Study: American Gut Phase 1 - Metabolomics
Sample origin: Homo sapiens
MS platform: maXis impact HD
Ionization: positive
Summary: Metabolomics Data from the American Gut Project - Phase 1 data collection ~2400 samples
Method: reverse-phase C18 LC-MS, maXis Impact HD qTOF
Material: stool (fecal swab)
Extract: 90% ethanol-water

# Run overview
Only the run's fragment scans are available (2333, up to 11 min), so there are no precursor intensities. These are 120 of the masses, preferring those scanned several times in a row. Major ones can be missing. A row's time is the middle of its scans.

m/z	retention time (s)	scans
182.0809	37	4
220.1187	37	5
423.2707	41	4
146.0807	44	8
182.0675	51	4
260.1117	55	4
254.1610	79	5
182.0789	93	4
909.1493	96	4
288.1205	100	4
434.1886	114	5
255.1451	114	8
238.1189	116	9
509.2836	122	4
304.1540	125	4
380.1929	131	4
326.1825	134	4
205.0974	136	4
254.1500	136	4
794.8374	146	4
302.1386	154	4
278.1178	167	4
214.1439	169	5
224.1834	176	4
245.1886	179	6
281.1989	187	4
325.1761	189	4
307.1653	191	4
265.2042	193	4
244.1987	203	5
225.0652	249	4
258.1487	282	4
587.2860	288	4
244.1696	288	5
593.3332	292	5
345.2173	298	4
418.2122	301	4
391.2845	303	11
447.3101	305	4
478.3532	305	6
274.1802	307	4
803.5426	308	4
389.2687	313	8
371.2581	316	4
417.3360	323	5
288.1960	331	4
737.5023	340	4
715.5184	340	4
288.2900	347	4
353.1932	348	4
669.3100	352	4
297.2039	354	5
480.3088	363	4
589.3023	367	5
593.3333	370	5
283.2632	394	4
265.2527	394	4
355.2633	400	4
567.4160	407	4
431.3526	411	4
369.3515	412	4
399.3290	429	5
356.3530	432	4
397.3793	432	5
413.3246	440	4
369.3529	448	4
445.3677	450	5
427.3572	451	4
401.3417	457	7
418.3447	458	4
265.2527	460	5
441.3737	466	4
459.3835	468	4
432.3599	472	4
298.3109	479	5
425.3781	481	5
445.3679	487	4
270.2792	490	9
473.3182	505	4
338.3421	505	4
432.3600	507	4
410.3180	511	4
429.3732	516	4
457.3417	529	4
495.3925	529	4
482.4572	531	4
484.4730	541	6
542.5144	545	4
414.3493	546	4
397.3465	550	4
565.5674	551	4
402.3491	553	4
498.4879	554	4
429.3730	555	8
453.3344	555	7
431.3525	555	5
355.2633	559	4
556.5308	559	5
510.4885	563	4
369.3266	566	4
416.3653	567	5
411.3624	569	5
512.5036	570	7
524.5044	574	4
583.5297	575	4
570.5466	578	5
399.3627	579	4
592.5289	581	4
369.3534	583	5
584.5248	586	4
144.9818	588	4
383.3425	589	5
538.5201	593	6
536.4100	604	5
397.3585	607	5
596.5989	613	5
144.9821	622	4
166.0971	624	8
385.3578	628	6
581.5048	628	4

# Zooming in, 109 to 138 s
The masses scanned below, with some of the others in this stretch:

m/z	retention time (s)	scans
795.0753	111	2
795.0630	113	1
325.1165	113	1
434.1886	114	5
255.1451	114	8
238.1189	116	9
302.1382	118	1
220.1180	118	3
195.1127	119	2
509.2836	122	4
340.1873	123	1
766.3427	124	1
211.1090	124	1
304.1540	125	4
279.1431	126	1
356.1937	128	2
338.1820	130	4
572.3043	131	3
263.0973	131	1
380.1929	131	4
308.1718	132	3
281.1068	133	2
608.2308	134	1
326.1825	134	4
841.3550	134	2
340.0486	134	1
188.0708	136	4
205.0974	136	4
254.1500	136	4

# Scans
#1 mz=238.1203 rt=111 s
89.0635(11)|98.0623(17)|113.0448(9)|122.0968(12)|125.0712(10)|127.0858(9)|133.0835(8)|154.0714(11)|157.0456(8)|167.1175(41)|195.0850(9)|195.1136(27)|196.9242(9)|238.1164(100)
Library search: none. No confident formula. Neutral losses: HNCO to 195.1136. Fragments with one fitting formula: 125.0712 C6H9N2O+, 122.0968 C8H12N+.

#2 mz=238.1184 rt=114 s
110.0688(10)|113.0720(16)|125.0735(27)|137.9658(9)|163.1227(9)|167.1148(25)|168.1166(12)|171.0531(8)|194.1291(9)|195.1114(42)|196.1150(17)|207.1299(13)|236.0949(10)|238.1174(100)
Ion formula C11H16N3O3+; adduct and structure open. Another ion of the same compound would help confirm this.

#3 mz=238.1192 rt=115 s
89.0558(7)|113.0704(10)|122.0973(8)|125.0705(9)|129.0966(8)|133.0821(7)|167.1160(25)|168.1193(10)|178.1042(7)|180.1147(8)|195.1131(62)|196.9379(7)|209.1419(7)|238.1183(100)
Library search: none. No confident formula. Neutral losses: HNCO to 195.1131. Fragments with one fitting formula: 125.0705 C6H9N2O+, 113.0704 C5H9N2O+.

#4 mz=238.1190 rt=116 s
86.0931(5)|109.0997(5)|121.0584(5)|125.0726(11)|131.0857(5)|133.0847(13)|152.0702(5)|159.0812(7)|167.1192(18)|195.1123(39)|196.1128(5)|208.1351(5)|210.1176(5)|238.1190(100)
Best ion formula, uncertain: C11H16N3O3+. Another ion of the same compound would help confirm this.

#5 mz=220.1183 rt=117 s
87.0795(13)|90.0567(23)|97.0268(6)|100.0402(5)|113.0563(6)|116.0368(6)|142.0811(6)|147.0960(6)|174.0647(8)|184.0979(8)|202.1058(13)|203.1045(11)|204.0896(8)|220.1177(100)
C9H18NO5+; most likely C9H17NO5 as [M+H]+. No structure assigned.

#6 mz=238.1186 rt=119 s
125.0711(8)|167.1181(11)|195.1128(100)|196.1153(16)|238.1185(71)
Best ion formula, uncertain: C11H16N3O3+.
Peak assignments: m/z 125.0711 C6H9N2O+ (C5H7NO2 lost) | m/z 167.1181 C9H15N2O+ (C2HNO2 lost) | m/z 195.1128 C10H15N2O2+ (HNCO lost) | m/z 238.1185 C11H16N3O3+ precursor
Structure candidates for C11H15N3O3 [M+H]+, most likely first: 0.10 O=C=NCCCCN1C(=O)C2CCCN2C1=O (in silico) | 0.90 none of these

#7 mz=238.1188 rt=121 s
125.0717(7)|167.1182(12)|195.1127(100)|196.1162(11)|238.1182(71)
Best ion formula, uncertain: C11H16N3O3+.
Peak assignments: m/z 125.0717 C6H9N2O+ (C5H7NO2 lost) | m/z 167.1182 C9H15N2O+ (C2HNO2 lost) | m/z 195.1127 C10H15N2O2+ (HNCO lost) | m/z 238.1182 C11H16N3O3+ precursor
Structure candidates for C11H15N3O3 [M+H]+, most likely first: 0.10 O=C=NCCCCN1C(=O)C2CCCN2C1=O (in silico) | 0.90 none of these

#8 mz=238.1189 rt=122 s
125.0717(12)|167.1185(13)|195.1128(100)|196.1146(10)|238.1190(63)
Best ion formula, uncertain: C11H16N3O3+.
Peak assignments: m/z 125.0717 C6H9N2O+ (C5H7NO2 lost) | m/z 167.1185 C9H15N2O+ (C2HNO2 lost) | m/z 195.1128 C10H15N2O2+ (HNCO lost) | m/z 238.1190 C11H16N3O3+ precursor
Structure candidates for C11H15N3O3 [M+H]+, most likely first: 0.10 O=C=NCCCCN1C(=O)C2CCCN2C1=O (in silico) | 0.90 none of these

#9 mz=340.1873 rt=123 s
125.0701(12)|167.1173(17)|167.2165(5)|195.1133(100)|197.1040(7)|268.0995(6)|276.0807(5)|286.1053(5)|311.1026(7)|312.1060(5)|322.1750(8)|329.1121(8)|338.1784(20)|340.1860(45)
Best ion formula, uncertain: C16H26N3O5+. Class: Carboxylic acids and derivatives.
Peak assignments: m/z 125.0701 C6H9N2O+ | m/z 167.1173 C9H15N2O+ (C7H11NO4 lost) | m/z 195.1133 C10H15N2O2+ (C6H11NO3 lost) | m/z 322.1750 C16H24N3O4+ (H2O lost) | m/z 340.1860 C16H26N3O5+ precursor

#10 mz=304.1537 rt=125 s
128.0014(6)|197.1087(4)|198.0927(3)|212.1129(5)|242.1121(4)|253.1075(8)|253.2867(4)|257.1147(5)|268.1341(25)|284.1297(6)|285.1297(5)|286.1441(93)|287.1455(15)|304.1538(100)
C17H22NO4+; most likely C17H21NO4 as [M+H]+. No structure assigned.
Peak assignments: m/z 286.1441 C17H20NO3+ (H2O lost) | m/z 304.1538 C17H22NO4+ precursor
Structure candidates for C17H21NO4 [M+H]+, most likely first: 0.47 Hydromorphinol, CN1CCC23c4c5ccc(O)c4OC2C(O)CCC3(O)C1C5 | 0.10 nor-6-Oxycodol, COc1ccc2c3c1OC1C(O)CCC4(O)C(C2)NCCC314 | 0.05 Carinatine, COc1cc2c(cc1O)C1C(O)C(CO)C=C3CCN(C2)C31 | 0.38 none of these

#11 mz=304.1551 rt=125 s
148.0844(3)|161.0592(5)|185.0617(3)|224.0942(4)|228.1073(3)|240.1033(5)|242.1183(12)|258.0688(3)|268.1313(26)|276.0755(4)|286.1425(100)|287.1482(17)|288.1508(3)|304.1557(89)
Best ion formula, uncertain: C17H22NO4+.
Peak assignments: m/z 161.0592 C10H9O2+ (C7H13NO2 lost) | m/z 242.1183 C15H16NO2+ (C2H6O2 lost) | m/z 286.1425 C17H20NO3+ (H2O lost) | m/z 304.1557 C17H22NO4+ precursor
Structure candidates for C17H21NO4 [M+H]+, most likely first: 0.47 Hydromorphinol, CN1CCC23c4c5ccc(O)c4OC2C(O)CCC3(O)C1C5 | 0.04 nor-6-Oxycodol, COc1ccc2c3c1OC1C(O)CCC4(O)C(C2)NCCC314 | 0.49 none of these

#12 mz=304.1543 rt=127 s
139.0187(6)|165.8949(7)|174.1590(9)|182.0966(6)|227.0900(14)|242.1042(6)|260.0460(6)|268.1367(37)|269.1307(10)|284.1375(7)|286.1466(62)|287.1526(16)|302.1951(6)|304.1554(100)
Best ion formula, uncertain: C17H22NO4+.

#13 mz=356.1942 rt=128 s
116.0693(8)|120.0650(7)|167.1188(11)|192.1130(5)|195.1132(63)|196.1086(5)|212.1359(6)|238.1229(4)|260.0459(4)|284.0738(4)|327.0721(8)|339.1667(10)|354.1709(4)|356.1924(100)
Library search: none. No confident formula. Neutral losses: NH3 to 339.1667. Fragments with one fitting formula: 120.0650 C4H10NO3+.

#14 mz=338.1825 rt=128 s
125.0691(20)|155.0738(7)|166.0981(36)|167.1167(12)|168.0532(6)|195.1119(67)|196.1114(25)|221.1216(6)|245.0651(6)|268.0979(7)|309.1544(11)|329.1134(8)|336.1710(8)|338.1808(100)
Best ion formula, uncertain: C15H24N5O4+.
Peak assignments: m/z 166.0981 C8H12N3O+ (C7H12N2O3 lost) | m/z 167.1167 C7H13N5+• | m/z 195.1119 C10H15N2O2+ (C5H9N3O2 lost) | m/z 309.1544 C14H21N4O4+ (CH3N lost) | m/z 338.1808 C15H24N5O4+ precursor
Structure candidates for C15H23N5O4 [M+H]+, most likely first: 0.11 Kyotorphin, N=C(N)NCCCC(NC(=O)C(N)Cc1ccc(O)cc1)C(=O)O | 0.89 none of these

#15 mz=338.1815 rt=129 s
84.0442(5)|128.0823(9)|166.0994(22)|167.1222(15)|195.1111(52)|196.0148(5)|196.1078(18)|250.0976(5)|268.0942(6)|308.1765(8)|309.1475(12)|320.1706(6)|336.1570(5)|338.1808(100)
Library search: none. No confident formula. Neutral losses: H2O to 320.1706. Fragments with one fitting formula: 84.0442 C4H6NO+.

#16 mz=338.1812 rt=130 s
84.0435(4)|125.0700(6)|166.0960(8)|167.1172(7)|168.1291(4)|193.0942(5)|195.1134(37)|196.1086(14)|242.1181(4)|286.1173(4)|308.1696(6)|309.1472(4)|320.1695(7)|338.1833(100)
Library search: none. No confident formula. Neutral losses: H2O to 320.1695, CH2O to 308.1696.

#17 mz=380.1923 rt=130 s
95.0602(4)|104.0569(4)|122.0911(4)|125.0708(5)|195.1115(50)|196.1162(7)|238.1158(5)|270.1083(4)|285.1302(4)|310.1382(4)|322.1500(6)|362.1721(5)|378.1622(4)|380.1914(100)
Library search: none. No confident formula. Fragments with one fitting formula: 125.0708 C6H9N2O+, 95.0602 C5H7N2+.

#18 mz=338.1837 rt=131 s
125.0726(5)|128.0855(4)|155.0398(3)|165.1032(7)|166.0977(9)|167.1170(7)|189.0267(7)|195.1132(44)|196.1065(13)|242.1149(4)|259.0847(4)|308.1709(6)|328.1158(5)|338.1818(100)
Best ion formula, uncertain: C18H25N3NaO2+.
Peak assignments: m/z 166.0977 C8H12N3O+ (C10H13NaO lost) | m/z 167.1170 C9H15N2O+ (C9H10NNaO lost) | m/z 195.1132 C10H15N2O2+ (C8H10NNa lost) | m/z 242.1149 C13H17NNaO2+ (C5H8N2 lost) | m/z 338.1818 C18H25N3NaO2+ precursor

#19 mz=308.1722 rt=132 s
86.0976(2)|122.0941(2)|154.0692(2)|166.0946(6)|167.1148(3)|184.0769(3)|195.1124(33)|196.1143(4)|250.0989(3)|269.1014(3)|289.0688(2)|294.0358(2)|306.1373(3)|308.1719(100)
C14H22N5O3+; most likely C14H21N5O3 as [M+H]+. No structure assigned. A better scan would help confirm this.
Peak assignments: m/z 195.1124 C10H15N2O2+ (C4H7N3O lost) | m/z 308.1719 C14H22N5O3+ precursor

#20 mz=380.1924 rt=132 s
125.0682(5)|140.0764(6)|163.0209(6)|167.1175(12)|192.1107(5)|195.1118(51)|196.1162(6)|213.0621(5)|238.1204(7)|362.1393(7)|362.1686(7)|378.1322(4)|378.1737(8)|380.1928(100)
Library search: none. No confident formula. Fragments with one fitting formula: 167.1175 C9H15N2O+.

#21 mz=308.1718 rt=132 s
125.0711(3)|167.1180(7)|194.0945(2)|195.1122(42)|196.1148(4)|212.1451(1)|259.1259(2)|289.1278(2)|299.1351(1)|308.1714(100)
C14H22N5O3+; most likely C14H21N5O3 as [M+H]+. No structure assigned. A better scan would help confirm this.
Peak assignments: m/z 125.0711 C6H9N2O+ (C8H13N3O2 lost) | m/z 167.1180 C9H15N2O+ (C5H7N3O2 lost) | m/z 195.1122 C10H15N2O2+ (C4H7N3O lost) | m/z 308.1714 C14H22N5O3+ precursor

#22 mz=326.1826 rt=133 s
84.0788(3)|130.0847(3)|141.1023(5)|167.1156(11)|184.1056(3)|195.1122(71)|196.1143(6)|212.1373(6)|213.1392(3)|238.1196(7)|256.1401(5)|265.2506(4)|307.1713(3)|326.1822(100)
C14H24N5O4+; most likely C14H23N5O4 as [M+H]+. No structure assigned. A better scan would help confirm this.
Peak assignments: m/z 141.1023 C7H13N2O+ (C7H11N3O3 lost) | m/z 167.1156 C7H13N5+• | m/z 195.1122 C10H15N2O2+ (C4H9N3O2 lost) | m/z 256.1401 C10H18N5O3+ (C4H6O lost) | m/z 326.1822 C14H24N5O4+ precursor
Structure candidates for C14H23N5O4 [M+H]+, most likely first: 0.09 NC(=O)CC(NC(=O)C1CCCN1C(=O)C1CCCN1)C(N)=O | 0.03 NCCCC1NC(=O)C2CCCN2C(=O)CNC(=O)CNC1=O (in silico) | 0.88 none of these

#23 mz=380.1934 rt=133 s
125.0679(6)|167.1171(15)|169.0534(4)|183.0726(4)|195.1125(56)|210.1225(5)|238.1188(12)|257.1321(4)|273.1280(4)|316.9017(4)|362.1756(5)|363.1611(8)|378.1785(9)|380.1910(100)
Best ion formula, uncertain: C17H26N5O5+.
Peak assignments: m/z 167.1171 C9H15N2O+ | m/z 195.1125 C10H15N2O2+ (C7H11N3O3 lost) | m/z 210.1225 C10H16N3O2+ (C7H10N2O3 lost) | m/z 238.1188 C11H16N3O3+ (C6H10N2O2 lost) | m/z 380.1910 C17H26N5O5+ precursor

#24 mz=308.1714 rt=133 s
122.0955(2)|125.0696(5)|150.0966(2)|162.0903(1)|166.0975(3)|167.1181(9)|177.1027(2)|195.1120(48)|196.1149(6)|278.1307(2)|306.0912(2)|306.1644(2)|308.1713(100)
C14H22N5O3+; most likely C14H21N5O3 as [M+H]+. No structure assigned.
Peak assignments: m/z 122.0955 C8H12N+ (C6H10N4O3 lost) | m/z 166.0975 C8H12N3O+ (C6H10N2O2 lost) | m/z 167.1181 C9H15N2O+ (C5H7N3O2 lost) | m/z 195.1120 C10H15N2O2+ (C4H7N3O lost) | m/z 308.1713 C14H22N5O3+ precursor

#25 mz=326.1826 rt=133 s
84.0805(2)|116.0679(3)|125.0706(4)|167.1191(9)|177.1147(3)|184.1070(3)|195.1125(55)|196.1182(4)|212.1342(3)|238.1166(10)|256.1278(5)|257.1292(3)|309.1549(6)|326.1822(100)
C14H24N5O4+; most likely C14H23N5O4 as [M+H]+. No structure assigned.
Peak assignments: m/z 84.0805 C5H10N+ | m/z 125.0706 C6H9N2O+ | m/z 184.1070 C8H14N3O2+ (C6H10N2O2 lost) | m/z 195.1125 C10H15N2O2+ (C4H9N3O2 lost) | m/z 212.1342 C5H18N5O4+ (C9H6 lost) | m/z 309.1549 C14H21N4O4+ (NH3 lost) | m/z 326.1822 C14H24N5O4+ precursor
Structure candidates for C14H23N5O4 [M+H]+, most likely first: 0.10 NC(=O)CC(NC(=O)C1CCCN1C(=O)C1CCCN1)C(N)=O | 0.04 NCCCC1NC(=O)C2CCCN2C(=O)CNC(=O)CNC1=O (in silico) | 0.86 none of these

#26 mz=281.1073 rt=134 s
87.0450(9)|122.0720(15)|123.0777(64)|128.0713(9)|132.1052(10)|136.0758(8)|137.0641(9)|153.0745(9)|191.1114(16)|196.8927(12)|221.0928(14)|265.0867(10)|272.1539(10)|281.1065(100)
Best ion formula, uncertain: C12H17N4O2S+. A better scan would help confirm this.

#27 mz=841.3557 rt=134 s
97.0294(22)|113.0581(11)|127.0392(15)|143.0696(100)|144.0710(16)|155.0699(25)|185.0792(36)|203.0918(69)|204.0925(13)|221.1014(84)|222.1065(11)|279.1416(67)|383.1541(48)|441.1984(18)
C33H61O24+; most likely C33H60O24 as [M+H]+. No structure assigned.
Peak assignments: m/z 127.0392 C6H7O3+ | m/z 143.0696 C7H11O3+ | m/z 155.0699 C8H11O3+ | m/z 203.0918 C9H15O5+ | m/z 221.1014 C9H17O6+ | m/z 383.1541 C15H27O11+

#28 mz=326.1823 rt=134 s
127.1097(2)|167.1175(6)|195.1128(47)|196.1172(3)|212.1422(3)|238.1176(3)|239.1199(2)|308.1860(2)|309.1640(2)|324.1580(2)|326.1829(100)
C14H24N5O4+; most likely C14H23N5O4 as [M+H]+. No structure assigned. A better scan would help confirm this.
Peak assignments: m/z 167.1175 C9H15N2O+ (C5H9N3O3 lost) | m/z 195.1128 C10H15N2O2+ (C4H9N3O2 lost) | m/z 238.1176 C11H16N3O3+ (C3H8N2O lost) | m/z 326.1829 C14H24N5O4+ precursor
Structure candidates for C14H23N5O4 [M+H]+, most likely first: 0.09 NC(=O)CC(NC(=O)C1CCCN1C(=O)C1CCCN1)C(N)=O | 0.03 NCCCC1NC(=O)C2CCCN2C(=O)CNC(=O)CNC1=O (in silico) | 0.88 none of these

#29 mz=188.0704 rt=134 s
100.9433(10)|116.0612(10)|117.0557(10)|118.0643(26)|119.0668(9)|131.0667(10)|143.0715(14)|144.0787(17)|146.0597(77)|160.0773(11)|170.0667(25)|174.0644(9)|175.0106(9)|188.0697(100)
Ion formula C11H10NO2+; adduct and structure open.

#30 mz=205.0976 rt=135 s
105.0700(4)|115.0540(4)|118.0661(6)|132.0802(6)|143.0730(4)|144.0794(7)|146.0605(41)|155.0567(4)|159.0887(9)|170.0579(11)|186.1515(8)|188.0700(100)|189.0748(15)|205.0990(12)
[M+H]+ of C11H12N2O2, probably Tryptophan, NC(Cc1c[nH]c2ccccc12)C(=O)O. A better scan would help confirm this.
Peak assignments: m/z 132.0802 C9H10N+ (*Cc1c[nH]c2ccccc12) | m/z 146.0605 C9H8NO+ (C2H5NO lost) | m/z 188.0700 C11H10NO2+ (NH3 lost) | m/z 205.0990 C11H13N2O2+ precursor
Structure candidates for C11H12N2O2 [M+H]+, most likely first: 0.83 Tryptophan, NC(Cc1c[nH]c2ccccc12)C(=O)O | 0.17 none of these

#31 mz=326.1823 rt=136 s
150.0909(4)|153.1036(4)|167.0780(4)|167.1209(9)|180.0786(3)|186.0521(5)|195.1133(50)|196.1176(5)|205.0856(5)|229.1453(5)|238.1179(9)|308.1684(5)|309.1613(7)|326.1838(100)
C14H24N5O4+; most likely C14H23N5O4 as [M+H]+. No structure assigned. A better scan would help confirm this.
Peak assignments: m/z 150.0909 C9H12NO+ (C5H12N4O3 lost) | m/z 195.1133 C10H15N2O2+ (C4H9N3O2 lost) | m/z 229.1453 C13H17N4+ | m/z 238.1179 C11H16N3O3+ (C3H8N2O lost) | m/z 326.1838 C14H24N5O4+ precursor
Structure candidates for C14H23N5O4 [M+H]+, most likely first: 0.09 NC(=O)CC(NC(=O)C1CCCN1C(=O)C1CCCN1)C(N)=O | 0.03 NCCCC1NC(=O)C2CCCN2C(=O)CNC(=O)CNC1=O (in silico) | 0.88 none of these

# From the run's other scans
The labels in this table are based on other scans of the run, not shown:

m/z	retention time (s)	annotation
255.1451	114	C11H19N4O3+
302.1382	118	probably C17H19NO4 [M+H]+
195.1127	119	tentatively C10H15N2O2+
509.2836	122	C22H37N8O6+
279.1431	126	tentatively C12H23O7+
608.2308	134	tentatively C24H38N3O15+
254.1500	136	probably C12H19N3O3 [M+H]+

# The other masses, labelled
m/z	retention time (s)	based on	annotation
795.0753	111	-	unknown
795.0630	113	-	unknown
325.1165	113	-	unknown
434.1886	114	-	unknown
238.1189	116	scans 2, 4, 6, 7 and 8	probably C11H16N3O3+
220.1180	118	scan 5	probably C9H17NO5 [M+H]+
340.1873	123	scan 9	tentatively C16H26N3O5+
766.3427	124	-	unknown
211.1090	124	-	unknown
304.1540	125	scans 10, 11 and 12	probably C17H21NO4 [M+H]+
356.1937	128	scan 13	unknown
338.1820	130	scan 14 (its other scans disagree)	tentatively C15H24N5O4+
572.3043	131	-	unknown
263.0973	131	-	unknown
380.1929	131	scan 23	tentatively C17H26N5O5+
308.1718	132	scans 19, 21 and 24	probably C14H21N5O3 [M+H]+
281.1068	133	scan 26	tentatively C12H17N4O2S+
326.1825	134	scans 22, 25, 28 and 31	probably C14H23N5O4 [M+H]+
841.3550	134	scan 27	probably C33H60O24 [M+H]+
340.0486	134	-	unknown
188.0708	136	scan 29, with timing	probably [M+H-NH3]+ of the molecule that gives 205.0974 (likely Tryptophan)
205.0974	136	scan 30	likely Tryptophan, C11H12N2O2 [M+H]+

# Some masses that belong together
- At 136 s, 2 masses probably come from one molecule, likely Tryptophan (C11H12N2O2): 205.0974 [M+H]+ and 188.0708 [M+H-NH3]+.